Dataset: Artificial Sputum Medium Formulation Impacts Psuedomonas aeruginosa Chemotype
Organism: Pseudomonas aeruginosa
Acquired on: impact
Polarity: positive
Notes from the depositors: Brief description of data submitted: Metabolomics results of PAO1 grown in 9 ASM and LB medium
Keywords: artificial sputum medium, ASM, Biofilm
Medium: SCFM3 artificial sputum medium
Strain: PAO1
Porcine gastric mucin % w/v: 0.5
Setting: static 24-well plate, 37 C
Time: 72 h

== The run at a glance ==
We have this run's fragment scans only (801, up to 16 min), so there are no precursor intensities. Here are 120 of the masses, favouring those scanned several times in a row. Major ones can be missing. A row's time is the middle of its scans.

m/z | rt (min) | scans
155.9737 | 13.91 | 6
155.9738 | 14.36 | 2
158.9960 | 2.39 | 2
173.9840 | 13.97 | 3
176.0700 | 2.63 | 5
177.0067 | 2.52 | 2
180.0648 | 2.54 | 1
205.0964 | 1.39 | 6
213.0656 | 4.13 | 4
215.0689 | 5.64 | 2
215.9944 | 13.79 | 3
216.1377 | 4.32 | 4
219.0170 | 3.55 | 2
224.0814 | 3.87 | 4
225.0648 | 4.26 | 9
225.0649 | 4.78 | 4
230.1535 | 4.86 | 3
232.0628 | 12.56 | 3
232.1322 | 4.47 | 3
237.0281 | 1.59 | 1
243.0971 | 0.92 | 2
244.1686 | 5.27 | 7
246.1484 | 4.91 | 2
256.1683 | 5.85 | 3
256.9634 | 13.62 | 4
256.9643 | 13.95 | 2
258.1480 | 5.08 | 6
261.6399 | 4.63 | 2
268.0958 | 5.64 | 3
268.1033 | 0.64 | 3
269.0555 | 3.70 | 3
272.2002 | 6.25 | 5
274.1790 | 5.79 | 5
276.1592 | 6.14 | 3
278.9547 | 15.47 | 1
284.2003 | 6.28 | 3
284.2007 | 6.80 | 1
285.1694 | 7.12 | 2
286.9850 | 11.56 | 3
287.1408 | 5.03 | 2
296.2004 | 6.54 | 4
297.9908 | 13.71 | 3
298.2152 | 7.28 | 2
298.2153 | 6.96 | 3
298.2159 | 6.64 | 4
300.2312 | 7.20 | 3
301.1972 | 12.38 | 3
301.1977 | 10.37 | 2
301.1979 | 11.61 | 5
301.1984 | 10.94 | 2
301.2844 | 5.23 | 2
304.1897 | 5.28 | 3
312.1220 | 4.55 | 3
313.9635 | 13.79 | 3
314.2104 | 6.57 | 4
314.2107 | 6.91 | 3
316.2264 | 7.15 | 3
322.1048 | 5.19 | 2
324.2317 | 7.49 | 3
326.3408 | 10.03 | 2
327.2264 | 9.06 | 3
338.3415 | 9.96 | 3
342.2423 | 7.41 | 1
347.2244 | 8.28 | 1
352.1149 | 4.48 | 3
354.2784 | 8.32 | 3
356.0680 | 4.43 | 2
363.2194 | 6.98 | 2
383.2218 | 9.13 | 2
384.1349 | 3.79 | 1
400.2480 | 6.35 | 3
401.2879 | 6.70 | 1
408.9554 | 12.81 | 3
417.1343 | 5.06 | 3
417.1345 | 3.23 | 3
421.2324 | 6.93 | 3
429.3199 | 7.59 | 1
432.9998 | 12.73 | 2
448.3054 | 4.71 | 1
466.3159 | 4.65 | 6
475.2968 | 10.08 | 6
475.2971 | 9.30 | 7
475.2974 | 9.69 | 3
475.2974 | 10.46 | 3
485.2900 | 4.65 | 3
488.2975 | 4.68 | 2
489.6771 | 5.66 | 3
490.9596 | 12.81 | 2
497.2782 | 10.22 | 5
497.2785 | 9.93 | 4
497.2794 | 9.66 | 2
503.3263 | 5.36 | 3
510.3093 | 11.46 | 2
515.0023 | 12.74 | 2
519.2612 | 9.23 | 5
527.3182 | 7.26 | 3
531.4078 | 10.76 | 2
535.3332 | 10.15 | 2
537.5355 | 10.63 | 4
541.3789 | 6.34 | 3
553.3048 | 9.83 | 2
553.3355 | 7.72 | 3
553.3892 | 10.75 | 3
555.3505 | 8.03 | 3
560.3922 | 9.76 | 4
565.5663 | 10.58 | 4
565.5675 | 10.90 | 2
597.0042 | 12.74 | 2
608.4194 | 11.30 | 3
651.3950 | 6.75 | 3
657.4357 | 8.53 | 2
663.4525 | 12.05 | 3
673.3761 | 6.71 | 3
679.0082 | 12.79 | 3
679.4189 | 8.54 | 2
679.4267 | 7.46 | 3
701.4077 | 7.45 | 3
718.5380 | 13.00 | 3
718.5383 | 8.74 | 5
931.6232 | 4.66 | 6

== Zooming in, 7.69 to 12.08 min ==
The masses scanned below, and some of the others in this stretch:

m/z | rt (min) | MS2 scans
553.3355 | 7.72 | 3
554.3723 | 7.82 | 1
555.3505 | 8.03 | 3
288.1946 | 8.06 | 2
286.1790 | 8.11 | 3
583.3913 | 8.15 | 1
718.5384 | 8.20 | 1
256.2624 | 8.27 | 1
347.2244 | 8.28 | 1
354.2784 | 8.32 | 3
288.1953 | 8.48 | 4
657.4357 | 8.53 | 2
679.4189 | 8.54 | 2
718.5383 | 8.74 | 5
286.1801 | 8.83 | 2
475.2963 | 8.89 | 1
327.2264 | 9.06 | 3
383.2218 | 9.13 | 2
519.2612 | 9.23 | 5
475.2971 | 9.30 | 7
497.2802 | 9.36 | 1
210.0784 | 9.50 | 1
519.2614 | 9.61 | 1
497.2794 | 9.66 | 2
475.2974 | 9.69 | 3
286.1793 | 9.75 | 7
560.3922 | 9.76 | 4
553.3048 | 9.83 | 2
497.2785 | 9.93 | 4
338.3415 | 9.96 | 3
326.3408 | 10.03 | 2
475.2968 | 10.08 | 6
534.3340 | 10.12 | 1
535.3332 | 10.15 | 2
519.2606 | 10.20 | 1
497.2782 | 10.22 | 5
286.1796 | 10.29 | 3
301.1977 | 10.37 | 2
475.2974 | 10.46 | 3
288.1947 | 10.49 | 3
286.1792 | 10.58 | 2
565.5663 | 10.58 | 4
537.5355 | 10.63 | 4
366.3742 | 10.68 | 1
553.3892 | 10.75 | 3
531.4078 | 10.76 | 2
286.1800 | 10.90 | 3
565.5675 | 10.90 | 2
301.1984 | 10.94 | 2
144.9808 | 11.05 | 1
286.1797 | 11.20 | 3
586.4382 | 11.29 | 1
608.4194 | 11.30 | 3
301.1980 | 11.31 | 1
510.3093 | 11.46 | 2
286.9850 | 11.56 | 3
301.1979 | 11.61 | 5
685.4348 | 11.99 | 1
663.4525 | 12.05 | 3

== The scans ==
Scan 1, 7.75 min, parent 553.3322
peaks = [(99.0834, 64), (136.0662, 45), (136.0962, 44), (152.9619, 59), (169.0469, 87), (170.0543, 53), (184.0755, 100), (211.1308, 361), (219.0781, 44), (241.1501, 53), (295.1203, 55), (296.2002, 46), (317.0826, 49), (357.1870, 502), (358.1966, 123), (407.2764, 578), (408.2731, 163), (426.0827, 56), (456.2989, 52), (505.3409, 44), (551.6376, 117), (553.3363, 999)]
Assigned product ions: 317.0826 C11H18NaO9+, 169.0469 C6H10NaO4+. Ion C28H50NaO9+, likely [M+Na]+ of C28H50O9; structure open. (p = 0.92). Likely class: Fatty Acyls.
Ranked candidates for C28H50O9 [M+Na]+: 12% CCCCCCC=CCC(CC(=O)OC(CCCCCCC)CC(=O)O)OC1OC(C)C(O)C(O)C1O | 11% CCCCCCCC=CC(CC(=O)O)OC(=O)CC(CCCCCCC)OC1OC(C)C(O)C(O)C1O (in silico) | 77% not listed

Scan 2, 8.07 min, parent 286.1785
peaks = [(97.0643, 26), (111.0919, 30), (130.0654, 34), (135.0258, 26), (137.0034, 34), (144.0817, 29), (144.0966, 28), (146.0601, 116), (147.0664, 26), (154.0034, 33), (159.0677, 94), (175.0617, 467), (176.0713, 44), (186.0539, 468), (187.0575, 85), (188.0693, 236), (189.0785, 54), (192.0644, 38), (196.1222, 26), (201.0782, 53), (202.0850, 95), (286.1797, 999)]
Fragment formulas: 188.0693 C11H10NO2+, 186.0539 C11H8NO2+, 146.0601 C9H8NO+. Ion C18H24NO2+, likely [M+H]+ of C18H23NO2; structure open. (p = 0.94) Likely class: Quinolines and derivatives.

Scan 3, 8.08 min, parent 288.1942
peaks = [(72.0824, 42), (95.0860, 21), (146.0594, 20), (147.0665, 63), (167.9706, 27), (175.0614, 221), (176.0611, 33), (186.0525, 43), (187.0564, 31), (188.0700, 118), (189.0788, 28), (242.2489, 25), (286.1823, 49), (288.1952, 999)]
Ion formula C18H26NO2+; adduct and structure open. (p = 0.98) Likely class: Quinolines and derivatives.

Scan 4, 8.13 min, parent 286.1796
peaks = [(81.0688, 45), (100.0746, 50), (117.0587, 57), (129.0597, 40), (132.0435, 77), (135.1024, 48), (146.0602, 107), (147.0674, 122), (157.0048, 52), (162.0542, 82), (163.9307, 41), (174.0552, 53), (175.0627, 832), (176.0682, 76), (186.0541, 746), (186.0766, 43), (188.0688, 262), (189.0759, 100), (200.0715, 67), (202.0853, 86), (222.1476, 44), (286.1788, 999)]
Assigned ions: 188.0688 C11H10NO2+, 186.0541 C11H8NO2+. Ion C18H24NO2+, likely [M+H]+ of C18H23NO2; structure open. (p = 0.93)

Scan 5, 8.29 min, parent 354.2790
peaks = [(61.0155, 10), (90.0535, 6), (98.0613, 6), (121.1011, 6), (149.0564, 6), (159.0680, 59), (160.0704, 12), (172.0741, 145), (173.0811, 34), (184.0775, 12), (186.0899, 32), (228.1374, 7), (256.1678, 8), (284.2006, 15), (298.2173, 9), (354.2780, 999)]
Peaks explained: 186.0899 C12H12NO+, 172.0741 C11H10NO+. Ion C24H36NO+, likely [M+H]+ of C24H35NO; structure open. (p = 0.95).
Ranked candidates for C24H35NO [M+H]+: 12% CCCCCCCCC=CCCCCCc1cc(=O)c2ccccc2[nH]1 (in silico) | 88% not listed

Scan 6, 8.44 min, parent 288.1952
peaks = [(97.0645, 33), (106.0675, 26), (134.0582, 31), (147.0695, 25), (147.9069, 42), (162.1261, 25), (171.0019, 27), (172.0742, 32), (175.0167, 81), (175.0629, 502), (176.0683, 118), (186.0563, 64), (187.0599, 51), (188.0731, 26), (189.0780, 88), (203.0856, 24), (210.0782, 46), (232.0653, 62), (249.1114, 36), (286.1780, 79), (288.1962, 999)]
Assigned product ions: 172.0742 C11H10NO+, 162.1261 C11H16N+, 97.0645 C6H9O+. Ion formula C18H26NO2+; adduct and structure open. (p = 1.00) Likely class: Quinolines and derivatives.

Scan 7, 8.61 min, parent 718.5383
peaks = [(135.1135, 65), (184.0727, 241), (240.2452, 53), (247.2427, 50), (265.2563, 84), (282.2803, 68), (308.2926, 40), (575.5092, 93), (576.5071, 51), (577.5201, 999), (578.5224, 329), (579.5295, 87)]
Assigned product ions: 579.5295 C37H71O4+, 577.5201 C37H69O4+, 282.2803 C18H36NO+, 184.0727 C5H15NO4P+. Ion formula C39H77NO8P+; adduct and structure open. (p = 1.00) Likely class: Glycerophospholipids.

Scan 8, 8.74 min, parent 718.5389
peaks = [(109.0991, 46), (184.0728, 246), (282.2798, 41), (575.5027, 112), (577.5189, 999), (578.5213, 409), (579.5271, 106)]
Assigned ions: 577.5189 C37H69O4+, 575.5027 C37H67O4+, 282.2798 C18H36NO+, 184.0728 C5H15NO4P+. Ion formula C39H77NO8P+; adduct and structure open. (p = 0.99) Likely class: Glycerophospholipids.

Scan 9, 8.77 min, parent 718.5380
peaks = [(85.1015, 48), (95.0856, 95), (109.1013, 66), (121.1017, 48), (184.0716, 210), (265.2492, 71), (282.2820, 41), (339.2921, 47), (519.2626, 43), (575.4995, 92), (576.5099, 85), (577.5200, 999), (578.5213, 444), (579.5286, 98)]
Assigned product ions: 577.5200 C37H69O4+, 576.5099 C33H71NO4P+, 575.4995 C37H67O4+, 184.0716 C5H15NO4P+, 109.1013 C8H13+, 95.0856 C7H11+. Ion formula C39H77NO8P+; adduct and structure open. (p = 1.00) Likely class: Glycerophospholipids.

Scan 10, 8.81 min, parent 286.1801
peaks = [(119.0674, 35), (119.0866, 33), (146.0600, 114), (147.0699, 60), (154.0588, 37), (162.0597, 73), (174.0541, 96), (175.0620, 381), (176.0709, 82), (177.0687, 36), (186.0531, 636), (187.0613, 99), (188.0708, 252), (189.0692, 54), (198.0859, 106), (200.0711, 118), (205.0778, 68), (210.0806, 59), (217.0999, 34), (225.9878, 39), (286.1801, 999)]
Assigned ions: 200.0711 C12H10NO2+, 188.0708 C11H10NO2+, 186.0531 C11H8NO2+, 176.0709 C10H10NO2+, 174.0541 C10H8NO2+, 146.0600 C9H8NO+. Ion C18H24NO2+, likely [M+H]+ of C18H23NO2; structure open. (p = 0.93) Likely class: Quinolines and derivatives.

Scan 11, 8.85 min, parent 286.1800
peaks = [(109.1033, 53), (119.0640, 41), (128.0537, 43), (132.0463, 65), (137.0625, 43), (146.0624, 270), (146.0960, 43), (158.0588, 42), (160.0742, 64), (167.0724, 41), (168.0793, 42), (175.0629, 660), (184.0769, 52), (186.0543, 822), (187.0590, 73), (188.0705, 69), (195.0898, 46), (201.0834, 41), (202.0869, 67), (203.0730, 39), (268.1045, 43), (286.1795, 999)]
Peaks explained: 202.0869 C12H12NO2+, 188.0705 C11H10NO2+, 186.0543 C11H8NO2+, 160.0742 C10H10NO+, 158.0588 C10H8NO+, 146.0960 C10H12N+. Ion C18H24NO2+, likely [M+H]+ of C18H23NO2; structure open. (p = 0.91). Likely class: Quinolines and derivatives.
Ranked candidates for C18H23NO2 [M+H]+: 16% 1-hydroxy-2-(non-1-en-1-yl)quinolin-4-one, CCCCCCCC=Cc1cc(=O)c2ccccc2n1O | 5% CCCCCCCC=Cc1[nH]c2ccccc2c(=O)c1O (in silico) | 79% not listed

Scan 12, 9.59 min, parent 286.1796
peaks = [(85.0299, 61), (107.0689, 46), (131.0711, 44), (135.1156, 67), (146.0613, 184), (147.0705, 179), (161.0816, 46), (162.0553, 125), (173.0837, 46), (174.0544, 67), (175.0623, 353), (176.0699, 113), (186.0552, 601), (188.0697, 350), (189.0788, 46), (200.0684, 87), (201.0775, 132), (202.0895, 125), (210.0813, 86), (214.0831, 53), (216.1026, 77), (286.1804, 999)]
Assigned product ions: 216.1026 C13H14NO2+, 188.0697 C11H10NO2+, 186.0552 C11H8NO2+, 176.0699 C10H10NO2+, 162.0553 C9H8NO2+, 135.1156 C10H15+. Ion C18H24NO2+, likely [M+H]+ of C18H23NO2; structure open. (p = 0.92) Likely class: Quinolines and derivatives.

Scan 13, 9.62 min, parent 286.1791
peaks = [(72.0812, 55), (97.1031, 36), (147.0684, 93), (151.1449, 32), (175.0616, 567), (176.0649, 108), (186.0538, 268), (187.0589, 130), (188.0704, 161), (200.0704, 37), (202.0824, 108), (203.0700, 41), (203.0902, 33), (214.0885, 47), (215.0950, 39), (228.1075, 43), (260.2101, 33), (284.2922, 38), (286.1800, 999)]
Ion C18H24NO2+, likely [M+H]+ of C18H23NO2; structure open. (p = 0.92). Likely class: Quinolines and derivatives.
Ranked candidates for C18H23NO2 [M+H]+: 24% 1-hydroxy-2-(non-1-en-1-yl)quinolin-4-one, CCCCCCCC=Cc1cc(=O)c2ccccc2n1O | 12% CCCCCCCC=Cc1[nH]c2ccccc2c(=O)c1O (in silico) | 64% not listed

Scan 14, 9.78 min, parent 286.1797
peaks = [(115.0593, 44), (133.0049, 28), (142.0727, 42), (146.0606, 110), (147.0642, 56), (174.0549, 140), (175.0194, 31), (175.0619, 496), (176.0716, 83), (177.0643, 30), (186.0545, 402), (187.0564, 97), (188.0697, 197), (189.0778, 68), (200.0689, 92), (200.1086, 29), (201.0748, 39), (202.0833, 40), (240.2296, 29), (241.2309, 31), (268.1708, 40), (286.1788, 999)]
Assigned product ions: 200.0689 C12H10NO2+, 188.0697 C11H10NO2+, 186.0545 C11H8NO2+, 174.0549 C10H8NO2+, 146.0606 C9H8NO+. Ion C18H24NO2+, likely [M+H]+ of C18H23NO2; structure open. (p = 0.94) Likely class: Quinolines and derivatives.

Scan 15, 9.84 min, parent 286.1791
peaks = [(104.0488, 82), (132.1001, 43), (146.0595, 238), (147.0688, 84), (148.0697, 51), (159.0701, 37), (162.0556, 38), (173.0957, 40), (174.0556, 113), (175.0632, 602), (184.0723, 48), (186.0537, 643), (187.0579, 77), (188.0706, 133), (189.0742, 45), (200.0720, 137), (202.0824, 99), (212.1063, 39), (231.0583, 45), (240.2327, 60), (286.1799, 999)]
Fragment formulas: 186.0537 C11H8NO2+, 146.0595 C9H8NO+. Ion C18H24NO2+, likely [M+H]+ of C18H23NO2; structure open. (p = 0.92). Likely class: Quinolines and derivatives.
Ranked candidates for C18H23NO2 [M+H]+: 16% 1-hydroxy-2-(non-1-en-1-yl)quinolin-4-one, CCCCCCCC=Cc1cc(=O)c2ccccc2n1O | 5% CCCCCCCC=Cc1[nH]c2ccccc2c(=O)c1O (in silico) | 79% not listed

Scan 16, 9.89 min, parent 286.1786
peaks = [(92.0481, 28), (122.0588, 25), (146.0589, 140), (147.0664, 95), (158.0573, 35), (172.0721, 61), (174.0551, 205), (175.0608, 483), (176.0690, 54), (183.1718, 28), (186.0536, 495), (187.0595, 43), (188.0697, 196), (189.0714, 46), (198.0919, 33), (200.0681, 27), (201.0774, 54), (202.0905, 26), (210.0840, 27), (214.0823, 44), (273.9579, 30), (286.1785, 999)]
Fragment formulas: 188.0697 C11H10NO2+, 186.0536 C11H8NO2+, 174.0551 C10H8NO2+. Ion C18H24NO2+, likely [M+H]+ of C18H23NO2; structure open. (p = 0.94) Likely class: Quinolines and derivatives.

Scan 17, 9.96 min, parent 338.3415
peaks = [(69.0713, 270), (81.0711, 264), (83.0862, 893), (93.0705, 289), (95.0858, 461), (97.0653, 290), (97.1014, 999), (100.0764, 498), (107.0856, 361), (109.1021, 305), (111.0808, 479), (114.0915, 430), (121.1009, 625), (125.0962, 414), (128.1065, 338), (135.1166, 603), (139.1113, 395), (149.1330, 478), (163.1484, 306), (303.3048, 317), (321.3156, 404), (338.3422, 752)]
Fragment formulas: 135.1166 C10H15+, 121.1009 C9H13+, 97.1014 C7H13+, 83.0862 C6H11+. Lipid FA 22:1 amide (C22H43NO, [M+H]+), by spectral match. The chain is known only by its carbons and double bonds. Compound class: fatty acid amide.

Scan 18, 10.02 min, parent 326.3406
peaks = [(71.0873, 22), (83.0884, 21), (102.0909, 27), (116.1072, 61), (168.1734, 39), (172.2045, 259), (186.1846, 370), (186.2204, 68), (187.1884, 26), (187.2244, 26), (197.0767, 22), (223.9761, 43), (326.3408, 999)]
Assigned product ions: 186.2204 C12H28N+, 186.1846 C11H24NO+, 172.2045 C11H26N+, 168.1734 C11H22N+, 116.1072 C6H14NO+, 102.0909 C5H12NO+. Ion C21H44NO+, likely [M+H]+ of C21H43NO; structure open. (p = 0.93).
Ranked candidates for C21H43NO [M+H]+: 49% N-decyl-N-methyldecanamide, CCCCCCCCCCN(C)C(=O)CCCCCCCCC | 19% N-decylundecanamide, CCCCCCCCCCNC(=O)CCCCCCCCCC | 32% not listed

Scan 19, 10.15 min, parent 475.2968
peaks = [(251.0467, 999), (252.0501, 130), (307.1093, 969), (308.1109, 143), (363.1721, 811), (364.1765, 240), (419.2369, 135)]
Fragments: 363.1721 C20H28O4P+, 307.1093 C16H20O4P+. Ion C28H44O4P+, likely [M+H]+ of C28H43O4P; structure open. (p = 0.90) Likely class: Organic phosphoric acids and derivatives.

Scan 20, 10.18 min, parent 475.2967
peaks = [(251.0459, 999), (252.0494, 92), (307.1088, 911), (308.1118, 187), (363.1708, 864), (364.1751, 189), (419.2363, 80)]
Assigned ions: 419.2363 C24H36O4P+, 363.1708 C20H28O4P+, 307.1088 C16H20O4P+, 251.0459 C12H12O4P+. Ion C28H44O4P+, likely [M+H]+ of C28H43O4P; structure open. (p = 0.90) Likely class: Organic phosphoric acids and derivatives.

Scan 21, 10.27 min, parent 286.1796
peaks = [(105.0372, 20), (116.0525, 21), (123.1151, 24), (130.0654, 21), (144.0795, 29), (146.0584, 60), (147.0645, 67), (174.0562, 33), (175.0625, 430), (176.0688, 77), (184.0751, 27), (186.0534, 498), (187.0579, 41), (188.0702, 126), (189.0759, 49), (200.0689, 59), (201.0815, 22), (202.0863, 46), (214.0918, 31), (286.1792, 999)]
Peaks explained: 202.0863 C12H12NO2+, 200.0689 C12H10NO2+, 188.0702 C11H10NO2+, 186.0534 C11H8NO2+, 146.0584 C9H8NO+, 144.0795 C10H10N+. Ion C18H24NO2+, likely [M+H]+ of C18H23NO2; structure open. (p = 0.95) Likely class: Quinolines and derivatives.

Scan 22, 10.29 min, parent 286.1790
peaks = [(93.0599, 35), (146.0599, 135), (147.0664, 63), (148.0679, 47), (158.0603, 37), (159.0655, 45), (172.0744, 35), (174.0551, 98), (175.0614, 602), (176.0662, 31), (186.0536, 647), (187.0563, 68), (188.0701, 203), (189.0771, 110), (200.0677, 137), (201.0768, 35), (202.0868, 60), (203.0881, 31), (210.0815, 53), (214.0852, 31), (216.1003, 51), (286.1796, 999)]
Peaks explained: 188.0701 C11H10NO2+, 186.0536 C11H8NO2+, 146.0599 C9H8NO+. Ion C18H24NO2+, likely [M+H]+ of C18H23NO2; structure open. (p = 0.93). Likely class: Quinolines and derivatives.
Ranked candidates for C18H23NO2 [M+H]+: 24% 1-hydroxy-2-(non-1-en-1-yl)quinolin-4-one, CCCCCCCC=Cc1cc(=O)c2ccccc2n1O | 12% CCCCCCCC=Cc1[nH]c2ccccc2c(=O)c1O (in silico) | 64% not listed

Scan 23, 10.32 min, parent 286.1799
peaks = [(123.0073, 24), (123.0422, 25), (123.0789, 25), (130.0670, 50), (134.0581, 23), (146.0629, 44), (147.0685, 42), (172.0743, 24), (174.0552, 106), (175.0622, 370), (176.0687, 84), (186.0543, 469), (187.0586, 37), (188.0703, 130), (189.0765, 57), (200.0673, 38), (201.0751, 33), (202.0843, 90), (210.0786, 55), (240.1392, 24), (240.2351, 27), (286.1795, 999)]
Peaks explained: 188.0703 C11H10NO2+, 186.0543 C11H8NO2+. Ion C18H24NO2+, likely [M+H]+ of C18H23NO2; structure open. (p = 0.94) Likely class: Quinolines and derivatives.

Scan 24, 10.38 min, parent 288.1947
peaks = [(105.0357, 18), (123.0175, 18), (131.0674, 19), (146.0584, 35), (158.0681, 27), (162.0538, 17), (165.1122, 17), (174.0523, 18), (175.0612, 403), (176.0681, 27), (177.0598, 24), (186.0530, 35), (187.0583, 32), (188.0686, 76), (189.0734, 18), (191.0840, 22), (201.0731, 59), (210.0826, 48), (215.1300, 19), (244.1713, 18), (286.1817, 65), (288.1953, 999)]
Fragments: 188.0686 C11H10NO2+, 162.0538 C9H8NO2+. Ion formula C18H26NO2+; adduct and structure open. (p = 0.96)

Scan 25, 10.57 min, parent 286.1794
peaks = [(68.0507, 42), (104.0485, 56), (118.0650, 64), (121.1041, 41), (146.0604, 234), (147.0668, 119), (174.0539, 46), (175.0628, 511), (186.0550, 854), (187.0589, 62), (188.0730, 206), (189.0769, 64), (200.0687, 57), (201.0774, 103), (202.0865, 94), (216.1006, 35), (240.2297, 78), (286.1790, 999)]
Peaks explained: 202.0865 C12H12NO2+, 186.0550 C11H8NO2+, 146.0604 C9H8NO+, 118.0650 C8H8N+. Ion C18H24NO2+, likely [M+H]+ of C18H23NO2; structure open. (p = 0.95) Likely class: Quinolines and derivatives.

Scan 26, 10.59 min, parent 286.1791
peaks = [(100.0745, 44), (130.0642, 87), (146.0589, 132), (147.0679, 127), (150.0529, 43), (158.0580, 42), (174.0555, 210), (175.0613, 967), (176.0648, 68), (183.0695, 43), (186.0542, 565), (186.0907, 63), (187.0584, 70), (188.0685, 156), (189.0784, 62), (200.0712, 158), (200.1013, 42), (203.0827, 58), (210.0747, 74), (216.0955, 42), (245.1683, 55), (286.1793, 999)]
Ion C18H24NO2+, likely [M+H]+ of C18H23NO2; structure open. (p = 0.93).
Ranked candidates for C18H23NO2 [M+H]+: 29% 1-hydroxy-2-(non-1-en-1-yl)quinolin-4-one, CCCCCCCC=Cc1cc(=O)c2ccccc2n1O | 11% CCCCCCCC=Cc1[nH]c2ccccc2c(=O)c1O (in silico) | 60% not listed

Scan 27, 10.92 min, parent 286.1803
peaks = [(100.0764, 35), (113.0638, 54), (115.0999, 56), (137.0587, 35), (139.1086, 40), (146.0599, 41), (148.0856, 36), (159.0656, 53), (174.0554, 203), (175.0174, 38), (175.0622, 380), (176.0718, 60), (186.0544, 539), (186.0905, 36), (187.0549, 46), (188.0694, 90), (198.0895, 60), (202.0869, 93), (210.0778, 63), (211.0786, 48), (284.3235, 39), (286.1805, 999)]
Fragments: 202.0869 C12H12NO2+, 198.0895 C13H12NO+, 188.0694 C11H10NO2+, 186.0544 C11H8NO2+, 174.0554 C10H8NO2+, 146.0599 C9H8NO+. Ion C18H24NO2+, likely [M+H]+ of C18H23NO2; structure open. (p = 0.92) Likely class: Quinolines and derivatives.

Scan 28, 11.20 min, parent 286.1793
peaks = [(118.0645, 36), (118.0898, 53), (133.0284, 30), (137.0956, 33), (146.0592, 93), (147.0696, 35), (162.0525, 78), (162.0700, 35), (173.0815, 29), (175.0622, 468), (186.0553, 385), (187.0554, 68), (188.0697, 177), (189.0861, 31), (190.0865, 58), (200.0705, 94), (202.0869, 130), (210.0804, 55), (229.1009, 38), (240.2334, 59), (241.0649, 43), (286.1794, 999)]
Fragments: 202.0869 C12H12NO2+, 200.0705 C12H10NO2+, 188.0697 C11H10NO2+, 186.0553 C11H8NO2+. Ion C18H24NO2+, likely [M+H]+ of C18H23NO2; structure open. (p = 0.92) Likely class: Quinolines and derivatives.

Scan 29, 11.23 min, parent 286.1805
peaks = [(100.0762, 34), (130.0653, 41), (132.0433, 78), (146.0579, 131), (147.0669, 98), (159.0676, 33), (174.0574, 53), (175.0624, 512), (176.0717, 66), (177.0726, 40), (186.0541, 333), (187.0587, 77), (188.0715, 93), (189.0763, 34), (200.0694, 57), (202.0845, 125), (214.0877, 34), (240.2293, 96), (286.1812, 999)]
Peaks explained: 202.0845 C12H12NO2+, 200.0694 C12H10NO2+, 186.0541 C11H8NO2+, 132.0433 C8H6NO+, 130.0653 C9H8N+, 100.0762 C5H10NO+. Ion C18H24NO2+, likely [M+H]+ of C18H23NO2; structure open. (p = 0.94)

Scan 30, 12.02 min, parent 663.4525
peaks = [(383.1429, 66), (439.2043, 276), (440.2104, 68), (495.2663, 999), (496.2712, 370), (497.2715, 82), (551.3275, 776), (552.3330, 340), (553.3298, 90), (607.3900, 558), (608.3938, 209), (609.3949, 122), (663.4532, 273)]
Assigned product ions: 551.3275 C34H48O4P+, 495.2663 C30H40O4P+. C42H63O4P, seen as [M+H]+. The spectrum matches Tris(2,4-di-tert-butylphenyl)phosphate, CC(C)(C)c1ccc(OP(=O)(Oc2ccc(C(C)(C)C)cc2C(C)(C)C)Oc2ccc(C(C)(C)C)cc2C(C)(C)C)c(C(C)(C)C)c1 (MSI level 2).

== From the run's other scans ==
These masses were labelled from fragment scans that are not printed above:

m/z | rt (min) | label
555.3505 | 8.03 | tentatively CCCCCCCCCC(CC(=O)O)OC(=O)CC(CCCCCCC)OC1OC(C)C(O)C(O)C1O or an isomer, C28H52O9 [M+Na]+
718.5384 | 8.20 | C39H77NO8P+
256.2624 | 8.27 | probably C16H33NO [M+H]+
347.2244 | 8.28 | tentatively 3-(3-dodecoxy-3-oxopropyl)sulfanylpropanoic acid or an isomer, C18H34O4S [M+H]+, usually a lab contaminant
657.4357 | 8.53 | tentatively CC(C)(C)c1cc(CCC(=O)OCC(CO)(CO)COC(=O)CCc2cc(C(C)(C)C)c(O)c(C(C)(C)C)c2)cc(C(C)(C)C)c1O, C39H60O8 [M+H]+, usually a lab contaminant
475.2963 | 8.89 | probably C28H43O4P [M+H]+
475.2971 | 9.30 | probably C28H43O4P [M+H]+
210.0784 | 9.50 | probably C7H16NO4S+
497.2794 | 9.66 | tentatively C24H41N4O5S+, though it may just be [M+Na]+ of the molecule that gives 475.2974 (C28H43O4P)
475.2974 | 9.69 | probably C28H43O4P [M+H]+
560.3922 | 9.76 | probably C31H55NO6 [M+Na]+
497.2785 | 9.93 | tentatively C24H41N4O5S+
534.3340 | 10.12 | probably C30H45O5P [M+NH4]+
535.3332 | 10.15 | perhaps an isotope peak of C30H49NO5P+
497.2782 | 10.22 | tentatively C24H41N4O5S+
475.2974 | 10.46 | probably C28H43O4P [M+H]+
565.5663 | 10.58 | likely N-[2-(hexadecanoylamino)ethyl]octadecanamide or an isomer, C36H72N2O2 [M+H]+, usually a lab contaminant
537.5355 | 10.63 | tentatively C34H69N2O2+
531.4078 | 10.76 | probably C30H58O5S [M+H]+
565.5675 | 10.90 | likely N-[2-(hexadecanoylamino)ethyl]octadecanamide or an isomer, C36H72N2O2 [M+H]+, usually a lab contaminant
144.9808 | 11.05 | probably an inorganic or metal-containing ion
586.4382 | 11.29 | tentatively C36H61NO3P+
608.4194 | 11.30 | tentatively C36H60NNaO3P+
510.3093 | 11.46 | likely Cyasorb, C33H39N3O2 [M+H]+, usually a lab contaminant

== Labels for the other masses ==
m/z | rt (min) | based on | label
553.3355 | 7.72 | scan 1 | probably C28H50O9 [M+Na]+
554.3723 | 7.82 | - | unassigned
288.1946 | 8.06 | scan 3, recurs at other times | C18H26NO2+ (perhaps background, or a peak's tail)
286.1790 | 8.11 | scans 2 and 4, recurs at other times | probably C18H23NO2 [M+H]+ (perhaps background, or a peak's tail)
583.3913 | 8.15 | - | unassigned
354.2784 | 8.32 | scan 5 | probably C24H35NO [M+H]+
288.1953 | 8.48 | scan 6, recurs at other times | C18H26NO2+ (perhaps background, or a peak's tail)
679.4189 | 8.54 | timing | probably [M+Na]+ of the molecule that gives 657.4357 (C39H60O8), usually a lab contaminant
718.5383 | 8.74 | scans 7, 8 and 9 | C39H77NO8P+
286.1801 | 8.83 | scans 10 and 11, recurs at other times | probably C18H23NO2 [M+H]+ (perhaps background, or a peak's tail)
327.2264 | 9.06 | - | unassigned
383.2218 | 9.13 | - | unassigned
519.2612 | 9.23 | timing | probably [M+2Na-H]+ of the molecule that gives 475.2971 (C28H43O4P)
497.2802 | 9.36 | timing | probably [M+Na]+ of the molecule that gives 475.2971 (C28H43O4P)
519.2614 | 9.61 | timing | probably [M+2Na-H]+ of the molecule that gives 475.2974 (C28H43O4P)
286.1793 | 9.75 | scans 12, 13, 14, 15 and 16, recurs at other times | probably C18H23NO2 [M+H]+ (perhaps background, or a peak's tail)
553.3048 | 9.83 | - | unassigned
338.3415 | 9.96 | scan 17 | putatively FA 22:1 amide, C22H43NO [M+H]+, usually a lab contaminant
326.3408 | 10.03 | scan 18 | probably C21H43NO [M+H]+
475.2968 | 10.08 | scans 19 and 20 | probably C28H43O4P [M+H]+
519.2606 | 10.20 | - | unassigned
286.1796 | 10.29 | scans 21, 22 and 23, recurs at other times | probably C18H23NO2 [M+H]+ (perhaps background, or a peak's tail)
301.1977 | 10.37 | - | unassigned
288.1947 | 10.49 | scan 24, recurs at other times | C18H26NO2+ (perhaps background, or a peak's tail)
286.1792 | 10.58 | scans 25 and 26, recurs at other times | probably C18H23NO2 [M+H]+ (perhaps background, or a peak's tail)
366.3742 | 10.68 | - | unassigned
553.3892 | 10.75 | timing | probably [M+Na]+ of the molecule that gives 531.4078 (C30H58O5S)
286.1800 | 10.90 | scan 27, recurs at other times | probably C18H23NO2 [M+H]+ (perhaps background, or a peak's tail)
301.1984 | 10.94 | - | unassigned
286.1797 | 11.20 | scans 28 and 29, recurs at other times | probably C18H23NO2 [M+H]+ (perhaps background, or a peak's tail)
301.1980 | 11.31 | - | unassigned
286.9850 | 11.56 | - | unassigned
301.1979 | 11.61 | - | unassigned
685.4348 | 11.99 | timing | probably [M+Na]+ of the molecule that gives 663.4525 (putatively Tris(2,4-di-tert-butylphenyl)phosphate), usually a lab contaminant
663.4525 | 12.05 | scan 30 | putatively Tris(2,4-di-tert-butylphenyl)phosphate, C42H63O4P [M+H]+, usually a lab contaminant

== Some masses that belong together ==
- At 8.53 min, 2 masses probably come from one molecule, tentatively CC(C)(C)c1cc(CCC(=O)OCC(CO)(CO)COC(=O)CCc2cc(C(C)(C)C)c(O)c(C(C)(C)C)c2)cc(C(C)(C)C)c1O (C39H60O8), usually a lab contaminant: 657.4357 [M+H]+ and 679.4189 [M+Na]+.
- At 9.30 min, 3 masses probably come from one molecule, C28H43O4P: 475.2971 [M+H]+, 497.2802 [M+Na]+ and 519.2612 [M+2Na-H]+.
- At 9.69 min, 2 masses probably come from one molecule, C28H43O4P: 475.2974 [M+H]+ and 519.2614 [M+2Na-H]+.
- At 10.76 min, 2 masses probably come from one molecule, C30H58O5S: 531.4078 [M+H]+ and 553.3892 [M+Na]+.
- At 12.05 min, 2 masses probably come from one molecule, putatively Tris(2,4-di-tert-butylphenyl)phosphate (C42H63O4P), usually a lab contaminant: 663.4525 [M+H]+ and 685.4348 [M+Na]+.